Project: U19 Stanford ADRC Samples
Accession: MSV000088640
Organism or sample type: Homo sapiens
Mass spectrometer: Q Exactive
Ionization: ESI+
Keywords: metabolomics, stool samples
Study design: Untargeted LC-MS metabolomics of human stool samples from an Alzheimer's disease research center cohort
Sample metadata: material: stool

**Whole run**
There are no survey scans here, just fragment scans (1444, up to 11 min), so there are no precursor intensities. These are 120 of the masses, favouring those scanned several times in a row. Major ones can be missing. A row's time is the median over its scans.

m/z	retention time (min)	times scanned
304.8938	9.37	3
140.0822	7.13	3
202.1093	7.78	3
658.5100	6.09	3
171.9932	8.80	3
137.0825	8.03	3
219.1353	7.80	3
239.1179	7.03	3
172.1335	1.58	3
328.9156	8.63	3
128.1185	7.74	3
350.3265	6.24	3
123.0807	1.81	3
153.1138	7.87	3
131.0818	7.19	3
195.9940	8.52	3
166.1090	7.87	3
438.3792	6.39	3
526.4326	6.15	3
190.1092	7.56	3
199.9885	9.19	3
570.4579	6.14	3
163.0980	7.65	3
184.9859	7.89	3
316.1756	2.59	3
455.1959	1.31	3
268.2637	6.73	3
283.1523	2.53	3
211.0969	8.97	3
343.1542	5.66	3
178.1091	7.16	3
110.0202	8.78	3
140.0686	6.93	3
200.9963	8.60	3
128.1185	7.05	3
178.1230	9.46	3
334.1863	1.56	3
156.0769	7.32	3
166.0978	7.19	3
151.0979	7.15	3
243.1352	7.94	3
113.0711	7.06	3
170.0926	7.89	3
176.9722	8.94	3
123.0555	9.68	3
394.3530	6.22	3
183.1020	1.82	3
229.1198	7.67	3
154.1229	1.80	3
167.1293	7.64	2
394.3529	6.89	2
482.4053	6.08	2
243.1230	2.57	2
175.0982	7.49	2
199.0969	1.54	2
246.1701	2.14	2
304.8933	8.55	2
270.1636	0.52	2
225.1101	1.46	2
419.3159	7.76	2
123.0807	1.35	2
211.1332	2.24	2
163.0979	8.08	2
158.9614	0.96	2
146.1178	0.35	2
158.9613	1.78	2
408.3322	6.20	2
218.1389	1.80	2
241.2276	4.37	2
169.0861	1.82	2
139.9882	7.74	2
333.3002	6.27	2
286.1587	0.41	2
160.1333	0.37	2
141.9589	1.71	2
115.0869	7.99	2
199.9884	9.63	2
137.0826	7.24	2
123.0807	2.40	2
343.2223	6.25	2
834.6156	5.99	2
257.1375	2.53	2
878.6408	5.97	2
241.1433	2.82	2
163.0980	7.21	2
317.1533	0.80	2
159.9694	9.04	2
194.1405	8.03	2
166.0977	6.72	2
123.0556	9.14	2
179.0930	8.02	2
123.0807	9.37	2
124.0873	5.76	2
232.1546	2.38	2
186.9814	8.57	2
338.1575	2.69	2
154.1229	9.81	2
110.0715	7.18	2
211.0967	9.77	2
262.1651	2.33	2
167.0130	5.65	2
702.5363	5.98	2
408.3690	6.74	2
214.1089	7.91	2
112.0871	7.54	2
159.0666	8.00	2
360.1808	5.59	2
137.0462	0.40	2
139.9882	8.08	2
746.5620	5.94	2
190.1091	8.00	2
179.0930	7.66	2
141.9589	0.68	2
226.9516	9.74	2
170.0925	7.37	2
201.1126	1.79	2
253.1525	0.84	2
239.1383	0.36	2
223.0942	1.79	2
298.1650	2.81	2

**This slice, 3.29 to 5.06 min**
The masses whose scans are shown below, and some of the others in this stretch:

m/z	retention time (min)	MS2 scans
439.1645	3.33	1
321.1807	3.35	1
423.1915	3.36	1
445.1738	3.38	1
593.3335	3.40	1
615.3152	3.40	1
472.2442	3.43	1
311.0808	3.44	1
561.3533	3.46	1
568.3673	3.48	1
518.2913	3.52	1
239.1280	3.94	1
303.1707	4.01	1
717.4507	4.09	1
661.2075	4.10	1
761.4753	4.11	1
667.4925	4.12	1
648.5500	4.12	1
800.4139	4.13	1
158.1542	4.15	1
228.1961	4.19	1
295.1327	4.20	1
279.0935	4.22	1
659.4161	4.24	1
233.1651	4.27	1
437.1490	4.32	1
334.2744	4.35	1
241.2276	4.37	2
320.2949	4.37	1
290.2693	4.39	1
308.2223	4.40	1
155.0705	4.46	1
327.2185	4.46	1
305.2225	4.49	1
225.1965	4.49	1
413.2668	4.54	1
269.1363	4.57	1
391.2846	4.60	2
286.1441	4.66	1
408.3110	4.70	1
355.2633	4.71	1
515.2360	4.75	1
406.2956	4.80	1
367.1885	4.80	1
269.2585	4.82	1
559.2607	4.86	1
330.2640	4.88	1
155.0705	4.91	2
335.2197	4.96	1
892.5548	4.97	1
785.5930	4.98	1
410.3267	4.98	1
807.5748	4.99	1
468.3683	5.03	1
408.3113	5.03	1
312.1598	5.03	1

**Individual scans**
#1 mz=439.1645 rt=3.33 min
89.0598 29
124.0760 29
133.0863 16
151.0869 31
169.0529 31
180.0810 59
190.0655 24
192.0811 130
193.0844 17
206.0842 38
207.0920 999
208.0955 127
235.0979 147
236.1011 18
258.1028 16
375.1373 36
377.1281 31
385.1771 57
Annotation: Tentatively CC(O)CCc1nc(Cl)c(CO)n1Cc1ccc(-c2ccccc2-c2nn[nH]n2)cc1 or a related isomer (C22H23ClN6O2, [M+H]+). Estimated probability 0.52.
Candidates for C22H23ClN6O2 [M+H]+, with the chance of each: CC(O)CCc1nc(Cl)c(CO)n1Cc1ccc(-c2ccccc2-c2nn[nH]n2)cc1 0.41; CCCC(O)c1nc(Cl)c(CO)n1Cc1ccc(-c2ccccc2-c2nn[nH]n2)cc1 0.06; something else 0.53
Peaks: 180.0810 C13H10N+; 192.0811 C14H10N+; 207.0920 C14H11N2+; 235.0979 C14H11N4+; 385.1771 C22H21N6O+

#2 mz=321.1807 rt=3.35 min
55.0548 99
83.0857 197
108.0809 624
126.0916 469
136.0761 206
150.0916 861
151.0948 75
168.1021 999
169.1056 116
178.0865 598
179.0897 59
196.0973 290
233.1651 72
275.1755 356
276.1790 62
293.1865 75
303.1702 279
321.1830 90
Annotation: C17H25N2O4+; most likely C17H24N2O4 as [M+H]+. No structure assigned. Estimated probability 0.92.
Peaks: 55.0548 C4H7+; 83.0857 C6H11+; 108.0809 C7H10N+; 126.0916 C7H12NO+; 136.0761 C8H10NO+; 150.0916 C9H12NO+; 168.1021 C9H14NO2+; 178.0865 C10H12NO2+; 196.0973 C10H14NO3+; 233.1651 C14H21N2O+; 275.1755 C16H23N2O2+; 293.1865 C16H25N2O3+; 303.1702 C17H23N2O3+; 321.1830 C17H25N2O4+ precursor

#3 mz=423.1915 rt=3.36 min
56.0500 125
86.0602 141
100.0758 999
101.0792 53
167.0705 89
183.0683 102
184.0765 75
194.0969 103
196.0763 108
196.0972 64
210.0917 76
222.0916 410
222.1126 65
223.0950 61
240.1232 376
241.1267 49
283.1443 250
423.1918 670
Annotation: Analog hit: Carvedilol | COc1ccccc1OCCNCC(O)COc1cccc2[nH]c3ccccc3c12 | [M+H]+ | delta +15.9949 | +O. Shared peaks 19, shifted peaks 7. Likely C24H26N2O5, observed as [M+H]+. Likely change: an extra oxygen (hydroxylated or oxidized form). The scaffold is a hypothesis.
Peaks: 56.0500 C3H6N+; 86.0602 C4H8NO+; 100.0758 C5H10NO+; 167.0705 C9H11O3+; 183.0683 C12H9NO+•; 184.0765 C12H10NO+; 194.0969 C14H12N+; 196.0763 C13H10NO+; 196.0972 C10H14NO3+; 210.0917 C14H12NO+; 222.0916 C15H12NO+; 222.1126 C12H16NO3+; 240.1232 C12H18NO4+; 283.1443 C17H19N2O2+; 423.1918 C24H27N2O5+ precursor

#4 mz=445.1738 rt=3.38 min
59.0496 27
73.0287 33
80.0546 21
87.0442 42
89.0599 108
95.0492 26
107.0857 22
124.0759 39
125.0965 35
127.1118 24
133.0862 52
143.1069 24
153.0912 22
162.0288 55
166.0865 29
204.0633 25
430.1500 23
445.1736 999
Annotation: Appears at about the same time as scan 3, and the two masses fit one molecule, C24H26N2O5, as [M+H]+ there and [M+Na]+ here. Tentatively COc1cc(O)ccc1OCCNCC(O)COc1cccc2[nH]c3ccccc3c12 or a related isomer (C24H26N2O5, [M+Na]+). Estimated probability 0.52. Likely class: Indoles and derivatives. Another ion of the same compound would help confirm this.
Peaks: 59.0496 C3H7O+; 73.0287 C3H5O2+; 87.0442 C4H7O2+; 95.0492 C6H7O+; 107.0857 C8H11+; 124.0759 C7H10NO+; 125.0965 C8H13O+; 127.1118 C8H15O+; 143.1069 C8H15O2+; 153.0912 C9H13O2+; 162.0288 C7H7NaO3+•; 166.0865 C9H12NO2+; 204.0633 C9H11NNaO3+; 430.1500 C23H23N2NaO5+•; 445.1736 C24H26N2NaO5+ precursor

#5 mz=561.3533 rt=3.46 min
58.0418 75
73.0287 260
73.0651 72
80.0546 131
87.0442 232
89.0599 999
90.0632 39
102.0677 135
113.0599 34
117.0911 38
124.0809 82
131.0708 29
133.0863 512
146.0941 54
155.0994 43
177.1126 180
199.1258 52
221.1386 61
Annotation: Low-mass fragments fit 133.0863 C6H13O3+, 89.0599 C4H9O2+, 87.0442 C4H7O2+, 73.0651 C4H9O+, 73.0287 C3H5O2+. Possible markers: 133.0863 (polyethylene glycol unit), 89.0599 (polyethylene glycol unit). Ranked ion formulas (unconfirmed): C31H49N2O7+ 0.22.

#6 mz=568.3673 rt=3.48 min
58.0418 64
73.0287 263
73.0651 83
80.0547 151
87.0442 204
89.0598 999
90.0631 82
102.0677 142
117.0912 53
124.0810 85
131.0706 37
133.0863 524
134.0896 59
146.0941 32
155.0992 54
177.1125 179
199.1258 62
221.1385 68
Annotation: Tentative composition C27H54NO11+. The call may need more than this one scan. Estimated probability 0.73.
Peaks: 73.0287 C3H5O2+; 73.0651 C4H9O+; 87.0442 C4H7O2+; 89.0598 C4H9O2+; 117.0912 C6H13O2+; 133.0863 C6H13O3+; 177.1125 C8H17O4+; 221.1385 C10H21O5+

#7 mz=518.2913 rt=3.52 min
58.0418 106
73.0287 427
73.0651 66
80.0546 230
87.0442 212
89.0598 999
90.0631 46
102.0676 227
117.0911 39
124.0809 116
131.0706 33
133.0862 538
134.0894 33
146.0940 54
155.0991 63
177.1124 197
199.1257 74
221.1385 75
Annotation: Tentative composition C27H45NNaO5S+. Another ion of the same compound would help confirm this. Estimated probability 0.52.
Peaks: 73.0287 C3H5O2+; 73.0651 C4H9O+; 87.0442 C4H7O2+; 146.0940 C8H13NNa+

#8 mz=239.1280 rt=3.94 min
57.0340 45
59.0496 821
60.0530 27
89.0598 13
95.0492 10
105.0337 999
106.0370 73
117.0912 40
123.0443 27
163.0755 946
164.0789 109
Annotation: C13H19O4+; most likely C13H18O4 as [M+H]+. No structure assigned. Estimated probability 0.99. Likely class: Benzene and substituted derivatives.
Candidates for C13H18O4 [M+H]+, with the chance of each: 1-(1-hydroxypropan-2-yloxy)propan-2-yl benzoate, CC(CO)OCC(C)OC(=O)c1ccccc1 0.05; 3-(3-hydroxypropoxy)propyl benzoate, O=C(OCCCOCCCO)c1ccccc1 0.04; 1-(2-hydroxypropoxy)propan-2-yl benzoate, CC(O)COCC(C)OC(=O)c1ccccc1 0.03; something else 0.88
Peaks: 57.0340 C3H5O+; 59.0496 C3H7O+; 105.0337 C7H5O+; 117.0912 C6H13O2+; 163.0755 C10H11O2+

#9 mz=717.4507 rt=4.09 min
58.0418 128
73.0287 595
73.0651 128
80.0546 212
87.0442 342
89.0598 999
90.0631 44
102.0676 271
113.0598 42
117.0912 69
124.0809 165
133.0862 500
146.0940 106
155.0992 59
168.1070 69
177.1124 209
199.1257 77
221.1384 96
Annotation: Low-mass fragments fit 133.0862 C6H13O3+, 117.0912 C6H13O2+, 89.0598 C4H9O2+, 87.0442 C4H7O2+, 73.0651 C4H9O+, 73.0287 C3H5O2+. Possible markers: 133.0862 (polyethylene glycol unit), 89.0598 (polyethylene glycol unit).

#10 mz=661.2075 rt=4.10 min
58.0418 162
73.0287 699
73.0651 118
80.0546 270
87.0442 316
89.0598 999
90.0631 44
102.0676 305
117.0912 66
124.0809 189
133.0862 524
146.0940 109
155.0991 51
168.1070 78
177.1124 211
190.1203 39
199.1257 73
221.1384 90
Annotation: Low-mass fragments fit 133.0862 C6H13O3+, 117.0912 C6H13O2+, 89.0598 C4H9O2+, 87.0442 C4H7O2+, 73.0651 C4H9O+, 73.0287 C3H5O2+. Possible markers: 133.0862 (polyethylene glycol unit), 89.0598 (polyethylene glycol unit).

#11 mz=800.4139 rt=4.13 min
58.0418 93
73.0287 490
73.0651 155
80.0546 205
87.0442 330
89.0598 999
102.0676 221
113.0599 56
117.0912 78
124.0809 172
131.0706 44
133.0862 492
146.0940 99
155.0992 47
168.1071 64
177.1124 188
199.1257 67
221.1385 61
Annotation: Low-mass fragments fit 133.0862 C6H13O3+, 117.0912 C6H13O2+, 113.0599 C6H9O2+, 89.0598 C4H9O2+, 87.0442 C4H7O2+, 73.0651 C4H9O+, 73.0287 C3H5O2+. Possible markers: 133.0862 (polyethylene glycol unit), 89.0598 (polyethylene glycol unit).

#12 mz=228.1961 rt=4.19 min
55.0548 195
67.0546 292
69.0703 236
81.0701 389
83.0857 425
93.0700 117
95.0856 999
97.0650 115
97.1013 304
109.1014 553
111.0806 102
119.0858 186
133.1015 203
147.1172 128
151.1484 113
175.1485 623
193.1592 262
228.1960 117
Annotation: The ion is C13H26NO2+. Estimated probability 1.00.
Peaks: 55.0548 C4H7+; 67.0546 C5H7+; 69.0703 C5H9+; 81.0701 C6H9+; 83.0857 C6H11+; 93.0700 C7H9+; 95.0856 C7H11+; 97.0650 C6H9O+; 97.1013 C7H13+; 109.1014 C8H13+; 111.0806 C7H11O+; 119.0858 C9H11+; 133.1015 C10H13+; 147.1172 C11H15+; 151.1484 C11H19+; 175.1485 C13H19+; 193.1592 C13H21O+; 228.1960 C13H26NO2+ precursor

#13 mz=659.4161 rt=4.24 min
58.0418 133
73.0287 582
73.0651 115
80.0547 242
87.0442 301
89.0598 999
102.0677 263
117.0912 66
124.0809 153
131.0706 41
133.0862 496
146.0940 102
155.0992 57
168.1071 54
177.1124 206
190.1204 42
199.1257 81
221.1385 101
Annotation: Ranked ion formulas (unconfirmed): C38H59O9+ 0.64. If right, neutral C38H58O9, [M+H]+. Assuming C38H59O9+: fragment formulas: 131.0706 C6H11O3+, 117.0912 C6H13O2+, 87.0442 C4H7O2+, 73.0651 C4H9O+, 73.0287 C3H5O2+.

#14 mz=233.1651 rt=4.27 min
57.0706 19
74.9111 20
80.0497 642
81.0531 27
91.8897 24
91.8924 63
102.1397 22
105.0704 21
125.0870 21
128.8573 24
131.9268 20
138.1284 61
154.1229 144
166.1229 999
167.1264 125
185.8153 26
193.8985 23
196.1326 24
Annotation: C14H21N2O+; most likely C14H20N2O as [M+H]+. No structure assigned. Estimated probability 0.87.
Peaks: 80.0497 C5H6N+; 138.1284 C9H16N+; 154.1229 C9H16NO+; 166.1229 C10H16NO+

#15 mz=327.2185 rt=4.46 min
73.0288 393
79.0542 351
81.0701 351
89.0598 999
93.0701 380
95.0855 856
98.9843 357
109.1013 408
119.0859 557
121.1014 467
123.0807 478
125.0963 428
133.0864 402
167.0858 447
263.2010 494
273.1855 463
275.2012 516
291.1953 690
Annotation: Low-mass fragments fit 133.0864 C6H13O3+, 125.0963 C8H13O+, 123.0807 C8H11O+, 121.1014 C9H13+, 119.0859 C9H11+, 109.1013 C8H13+, 95.0855 C7H11+, 93.0701 C7H9+, 89.0598 C4H9O2+, 81.0701 C6H9+, 79.0542 C6H7+, 73.0288 C3H5O2+. Possible markers: 133.0864 (polyethylene glycol unit), 89.0598 (polyethylene glycol unit).

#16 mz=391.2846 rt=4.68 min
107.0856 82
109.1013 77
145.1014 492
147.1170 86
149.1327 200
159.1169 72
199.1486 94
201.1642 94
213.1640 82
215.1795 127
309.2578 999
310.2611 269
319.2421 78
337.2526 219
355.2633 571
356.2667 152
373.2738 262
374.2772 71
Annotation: 12-Ketolithocholic acid, C24H38O4, [M+H]+, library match (level 2). SMILES CC12CCC(O)CC1CCC1C2CC(=O)C2(C)C(C(C)CCC(=O)O)CCC12. Class: Lipids and lipid-like molecules > Steroids and steroid derivatives.
Peaks: 107.0856 C8H11+; 109.1013 C8H13+; 145.1014 C11H13+; 147.1170 C11H15+; 149.1327 C11H17+; 159.1169 C12H15+; 199.1486 C15H19+; 201.1642 C15H21+; 213.1640 C16H21+; 215.1795 C16H23+; 309.2578 C23H33+; 319.2421 C24H31+; 337.2526 C24H33O+; 355.2633 C24H35O2+; 373.2738 C24H37O3+

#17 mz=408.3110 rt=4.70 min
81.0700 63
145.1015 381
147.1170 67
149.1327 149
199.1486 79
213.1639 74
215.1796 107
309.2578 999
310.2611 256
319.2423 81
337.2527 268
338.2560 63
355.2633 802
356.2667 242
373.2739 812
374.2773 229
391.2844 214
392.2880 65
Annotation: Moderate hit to 12-Ketolithocholic acid, CC(CCC(=O)O)C1CCC2C3CCC4CC(O)CCC4(C)C3CC(=O)C12C; C24H38O4 as [M+NH4]+. The formula is firmer than the structure. Compound class: Steroids and steroid derivatives.
Peaks: 81.0700 C6H9+; 145.1015 C11H13+; 147.1170 C11H15+; 149.1327 C11H17+; 199.1486 C15H19+; 213.1639 C16H21+; 215.1796 C16H23+; 309.2578 C23H33+; 337.2527 C24H33O+; 355.2633 C24H35O2+; 373.2739 C24H37O3+; 391.2844 C24H39O4+

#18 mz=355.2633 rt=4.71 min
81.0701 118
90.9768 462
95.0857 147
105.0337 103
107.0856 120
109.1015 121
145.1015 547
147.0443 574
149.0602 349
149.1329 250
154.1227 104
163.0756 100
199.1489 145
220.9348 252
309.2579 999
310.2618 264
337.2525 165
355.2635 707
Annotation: Elutes with scan 17, and together they fit one molecule, C24H38O4, as [M+NH4]+ there and [M+H-2H2O]+ here. So this ion is probably C24H35O2+.
Peaks: 81.0701 C6H9+; 95.0857 C7H11+; 105.0337 C7H5O+; 107.0856 C8H11+; 109.1015 C8H13+; 145.1015 C11H13+; 147.0443 C9H7O2+; 149.0602 C9H9O2+; 149.1329 C11H17+; 163.0756 C10H11O2+; 199.1489 C15H19+; 309.2579 C23H33+; 337.2525 C24H33O+; 355.2635 C24H35O2+ precursor

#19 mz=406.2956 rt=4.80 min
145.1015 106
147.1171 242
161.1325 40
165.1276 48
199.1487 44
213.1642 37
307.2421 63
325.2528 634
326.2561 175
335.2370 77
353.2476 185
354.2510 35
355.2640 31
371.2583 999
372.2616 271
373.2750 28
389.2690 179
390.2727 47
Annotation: The ion is C24H40NO4+. Estimated probability 1.00. Likely class: Steroids and steroid derivatives.
Peaks: 145.1015 C11H13+; 147.1171 C11H15+; 161.1325 C12H17+; 165.1276 C11H17O+; 199.1487 C15H19+; 307.2421 C23H31+; 325.2528 C23H33O+; 335.2370 C24H31O+; 353.2476 C24H33O2+; 371.2583 C24H35O3+; 389.2690 C24H37O4+

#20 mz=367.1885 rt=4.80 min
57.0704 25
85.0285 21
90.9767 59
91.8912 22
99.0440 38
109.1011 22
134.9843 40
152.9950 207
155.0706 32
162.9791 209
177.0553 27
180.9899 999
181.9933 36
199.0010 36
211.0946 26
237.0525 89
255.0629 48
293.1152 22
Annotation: C16H32O7P+; most likely C16H31O7P as [M+H]+. No structure assigned. Estimated probability 0.92. Likely class: Organic phosphonic acids and derivatives.
Candidates for C16H31O7P [M+H]+, with the chance of each: CCCCOC(=O)CC(C(=O)O)P(=O)(OCCCC)OCCCC (in silico) 0.07; CCCCOC(=O)CC(C(=O)OCCCC)P(=O)(OCC)OCC (in silico) 0.05; something else 0.88
Peaks: 134.9843 C3H4O4P+; 152.9950 C3H6O5P+; 162.9791 C4H4O5P+; 180.9899 C4H6O6P+; 237.0525 C8H14O6P+; 255.0629 C8H16O7P+

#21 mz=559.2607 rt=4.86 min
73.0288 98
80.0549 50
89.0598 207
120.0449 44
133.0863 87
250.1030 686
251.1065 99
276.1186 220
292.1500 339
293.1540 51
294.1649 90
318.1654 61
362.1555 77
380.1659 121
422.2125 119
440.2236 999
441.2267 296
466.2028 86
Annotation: C33H36FN2O5+; most likely C33H35FN2O5 as [M+H]+. No structure assigned. Estimated probability 0.99. Likely class: Pyrroles.
Peaks: 73.0288 C3H5O2+; 250.1030 C17H13FN+; 276.1186 C19H15FN+; 292.1500 C20H19FN+; 294.1649 C20H21FN+; 318.1654 C22H21FN+

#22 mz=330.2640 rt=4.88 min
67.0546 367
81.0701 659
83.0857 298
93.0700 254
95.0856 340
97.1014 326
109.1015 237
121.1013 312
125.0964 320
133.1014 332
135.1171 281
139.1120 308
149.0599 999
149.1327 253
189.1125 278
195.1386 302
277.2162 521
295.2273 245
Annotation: C18H36NO4+; most likely C18H32O4 as [M+NH4]+. No structure assigned. Estimated probability 0.94.
Peaks: 67.0546 C5H7+; 81.0701 C6H9+; 83.0857 C6H11+; 93.0700 C7H9+; 95.0856 C7H11+; 97.1014 C7H13+; 109.1015 C8H13+; 121.1013 C9H13+; 125.0964 C8H13O+; 133.1014 C10H13+; 135.1171 C10H15+; 139.1120 C9H15O+; 149.0599 C9H9O2+; 149.1327 C11H17+; 189.1125 C9H17O4+; 277.2162 C18H29O2+; 295.2273 C18H31O3+

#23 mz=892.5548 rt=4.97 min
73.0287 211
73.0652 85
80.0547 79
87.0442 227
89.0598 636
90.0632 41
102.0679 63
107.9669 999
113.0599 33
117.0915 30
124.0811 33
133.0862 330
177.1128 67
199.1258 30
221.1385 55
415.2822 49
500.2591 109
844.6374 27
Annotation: Low-mass fragments fit 133.0862 C6H13O3+, 89.0598 C4H9O2+, 87.0442 C4H7O2+, 73.0652 C4H9O+, 73.0287 C3H5O2+. Possible markers: 133.0862 (polyethylene glycol unit), 89.0598 (polyethylene glycol unit).

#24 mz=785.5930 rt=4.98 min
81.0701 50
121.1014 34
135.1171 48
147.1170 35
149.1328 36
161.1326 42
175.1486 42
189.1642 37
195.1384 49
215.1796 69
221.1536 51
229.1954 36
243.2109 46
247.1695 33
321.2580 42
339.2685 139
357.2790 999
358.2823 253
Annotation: The ion is C48H81O8+. Estimated probability 1.00. Likely class: Steroids and steroid derivatives.
Peaks: 81.0701 C6H9+; 135.1171 C10H15+; 161.1326 C12H17+; 175.1486 C13H19+; 195.1384 C12H19O2+; 215.1796 C16H23+; 221.1536 C14H21O2+; 243.2109 C18H27+; 321.2580 C24H33+; 339.2685 C24H35O+; 357.2790 C24H37O2+

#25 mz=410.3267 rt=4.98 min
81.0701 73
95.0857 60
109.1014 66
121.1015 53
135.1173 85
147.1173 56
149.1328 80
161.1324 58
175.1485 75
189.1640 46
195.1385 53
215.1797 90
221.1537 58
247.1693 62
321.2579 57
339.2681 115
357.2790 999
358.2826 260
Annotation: Level 2: Deoxycholic acid | C24H40O4 | [M+NH4]+ | C1C(O)CCC2(C)C1CCC1C2CC(O)C2(C)C(C(C)CCC(=O)O)CCC12 Alternative with the same formula: ChenoDeoxyCholic acid (CC(CCC(=O)O)C1CCC2C3C(O)CC4CC(O)CCC4(C)C3CCC12C).
Peaks: 81.0701 C6H9+; 95.0857 C7H11+; 109.1014 C8H13+; 121.1015 C9H13+; 135.1173 C10H15+; 147.1173 C11H15+; 149.1328 C11H17+; 161.1324 C12H17+; 175.1485 C13H19+; 189.1640 C14H21+; 195.1385 C12H19O2+; 215.1797 C16H23+; 221.1537 C14H21O2+; 321.2579 C24H33+; 339.2681 C24H35O+; 357.2790 C24H37O2+

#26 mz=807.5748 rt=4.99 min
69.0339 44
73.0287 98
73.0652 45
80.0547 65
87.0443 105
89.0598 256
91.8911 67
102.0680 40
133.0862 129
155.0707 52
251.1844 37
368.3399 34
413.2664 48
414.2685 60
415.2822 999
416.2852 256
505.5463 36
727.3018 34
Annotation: Comes out with scan 25, and the two masses fit one molecule, C24H40O4, as [M+NH4]+ there and [2M+Na]+ here. That would make the ion C48H80NaO8+.
Peaks: 69.0339 C4H5O+; 73.0287 C3H5O2+; 73.0652 C4H9O+; 87.0443 C4H7O2+; 155.0707 C8H11O3+; 413.2664 C24H38NaO4+; 415.2822 C24H40NaO4+

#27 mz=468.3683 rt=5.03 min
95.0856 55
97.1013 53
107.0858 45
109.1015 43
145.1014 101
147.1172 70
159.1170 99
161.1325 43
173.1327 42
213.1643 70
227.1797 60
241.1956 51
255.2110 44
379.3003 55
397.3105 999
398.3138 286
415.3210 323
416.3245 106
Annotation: Putatively trihydroxycholestanoic acid (C27H46O5, [M+NH4]+): C12CCC(C(C)CCCC(C)C(=O)O)C1(C)C(O)CC1C2C(O)CC2CC(O)CCC21C.
Peaks: 95.0856 C7H11+; 97.1013 C7H13+; 107.0858 C8H11+; 109.1015 C8H13+; 145.1014 C11H13+; 147.1172 C11H15+; 159.1170 C12H15+; 161.1325 C12H17+; 173.1327 C13H17+; 213.1643 C16H21+; 227.1797 C17H23+; 241.1956 C18H25+; 255.2110 C19H27+; 379.3003 C27H39O+; 397.3105 C27H41O2+; 415.3210 C27H43O3+

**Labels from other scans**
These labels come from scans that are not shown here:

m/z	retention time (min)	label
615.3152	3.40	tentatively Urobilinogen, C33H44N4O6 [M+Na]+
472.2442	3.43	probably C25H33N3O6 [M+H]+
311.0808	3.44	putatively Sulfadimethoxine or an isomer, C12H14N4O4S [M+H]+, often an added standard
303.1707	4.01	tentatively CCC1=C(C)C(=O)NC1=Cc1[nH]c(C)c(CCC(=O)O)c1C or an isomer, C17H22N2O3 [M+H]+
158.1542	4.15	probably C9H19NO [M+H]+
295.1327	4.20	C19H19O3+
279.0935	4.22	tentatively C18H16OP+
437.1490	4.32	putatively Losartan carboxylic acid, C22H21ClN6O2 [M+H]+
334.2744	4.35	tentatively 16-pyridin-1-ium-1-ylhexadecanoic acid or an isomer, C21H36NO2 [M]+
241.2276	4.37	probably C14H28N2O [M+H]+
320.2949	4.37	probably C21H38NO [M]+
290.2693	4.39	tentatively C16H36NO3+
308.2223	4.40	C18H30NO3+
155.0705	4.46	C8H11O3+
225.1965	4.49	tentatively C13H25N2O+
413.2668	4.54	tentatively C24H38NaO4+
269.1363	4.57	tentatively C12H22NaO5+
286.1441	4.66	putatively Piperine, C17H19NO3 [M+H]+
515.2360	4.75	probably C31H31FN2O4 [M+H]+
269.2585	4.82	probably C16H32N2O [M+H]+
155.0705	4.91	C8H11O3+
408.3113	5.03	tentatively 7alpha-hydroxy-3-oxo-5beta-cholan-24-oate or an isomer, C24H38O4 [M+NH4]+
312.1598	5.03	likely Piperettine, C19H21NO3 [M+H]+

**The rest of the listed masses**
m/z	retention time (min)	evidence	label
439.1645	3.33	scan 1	tentatively CC(O)CCc1nc(Cl)c(CO)n1Cc1ccc(-c2ccccc2-c2nn[nH]n2)cc1 or an isomer, C22H23ClN6O2 [M+H]+
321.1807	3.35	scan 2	probably C17H24N2O4 [M+H]+
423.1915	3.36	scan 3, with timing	probably [M+H]+ of the molecule that gives 445.1738 (C24H26N2O5)
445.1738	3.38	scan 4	tentatively COc1cc(O)ccc1OCCNCC(O)COc1cccc2[nH]c3ccccc3c12 or an isomer, C24H26N2O5 [M+Na]+
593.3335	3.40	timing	probably [M+H]+ of the molecule that gives 615.3152 (tentatively Urobilinogen)
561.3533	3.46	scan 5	unknown
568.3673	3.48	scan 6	tentatively C27H54NO11+
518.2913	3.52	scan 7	tentatively C27H45NNaO5S+
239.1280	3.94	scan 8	probably C13H18O4 [M+H]+
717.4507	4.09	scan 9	unknown
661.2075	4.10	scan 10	unknown
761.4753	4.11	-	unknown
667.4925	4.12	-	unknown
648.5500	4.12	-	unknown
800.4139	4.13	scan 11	unknown
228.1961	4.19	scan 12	C13H26NO2+
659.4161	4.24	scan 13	unknown
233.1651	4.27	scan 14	probably C14H20N2O [M+H]+
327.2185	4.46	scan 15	unknown
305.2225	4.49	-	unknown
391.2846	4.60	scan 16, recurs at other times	putatively 12-Ketolithocholic acid, C24H38O4 [M+H]+ (perhaps background, or a peak's tail)
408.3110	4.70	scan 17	tentatively 12-Ketolithocholic acid or an isomer, C24H38O4 [M+NH4]+
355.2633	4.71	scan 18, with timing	probably [M+H-2H2O]+ of the molecule that gives 408.3110 (tentatively 12-Ketolithocholic acid or an isomer)
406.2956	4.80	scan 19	C24H40NO4+
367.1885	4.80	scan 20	probably C16H31O7P [M+H]+
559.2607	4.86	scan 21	probably C33H35FN2O5 [M+H]+
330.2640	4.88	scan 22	probably C18H32O4 [M+NH4]+
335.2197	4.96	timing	probably [M+Na]+ of the molecule that gives 330.2640 (C18H32O4)
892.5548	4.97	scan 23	unknown
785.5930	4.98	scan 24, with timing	probably [2M+H]+ of the molecule that gives 410.3267 (putatively Deoxycholic acid or an isomer)
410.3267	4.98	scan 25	putatively Deoxycholic acid or an isomer, C24H40O4 [M+NH4]+
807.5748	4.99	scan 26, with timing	probably [2M+Na]+ of the molecule that gives 410.3267 (putatively Deoxycholic acid or an isomer)
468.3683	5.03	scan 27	putatively trihydroxycholestanoic acid, C27H46O5 [M+NH4]+

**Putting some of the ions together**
- At 3.38 min, 2 masses probably come from one molecule, tentatively COc1cc(O)ccc1OCCNCC(O)COc1cccc2[nH]c3ccccc3c12 or an isomer (C24H26N2O5): 445.1738 [M+Na]+ and 423.1915 [M+H]+.
- At 3.40 min, 2 masses probably come from one molecule, tentatively Urobilinogen (C33H44N4O6): 615.3152 [M+Na]+ and 593.3335 [M+H]+.
- At 4.70 min, 2 masses probably come from one molecule, tentatively 12-Ketolithocholic acid or an isomer (C24H38O4): 408.3110 [M+NH4]+ and 355.2633 [M+H-2H2O]+.
- At 4.88 min, 2 masses probably come from one molecule, C18H32O4: 330.2640 [M+NH4]+ and 335.2197 [M+Na]+.
- At 4.98 min, 3 masses probably come from one molecule, putatively Deoxycholic acid or an isomer (C24H40O4): 410.3267 [M+NH4]+, 785.5930 [2M+H]+ and 807.5748 [2M+Na]+.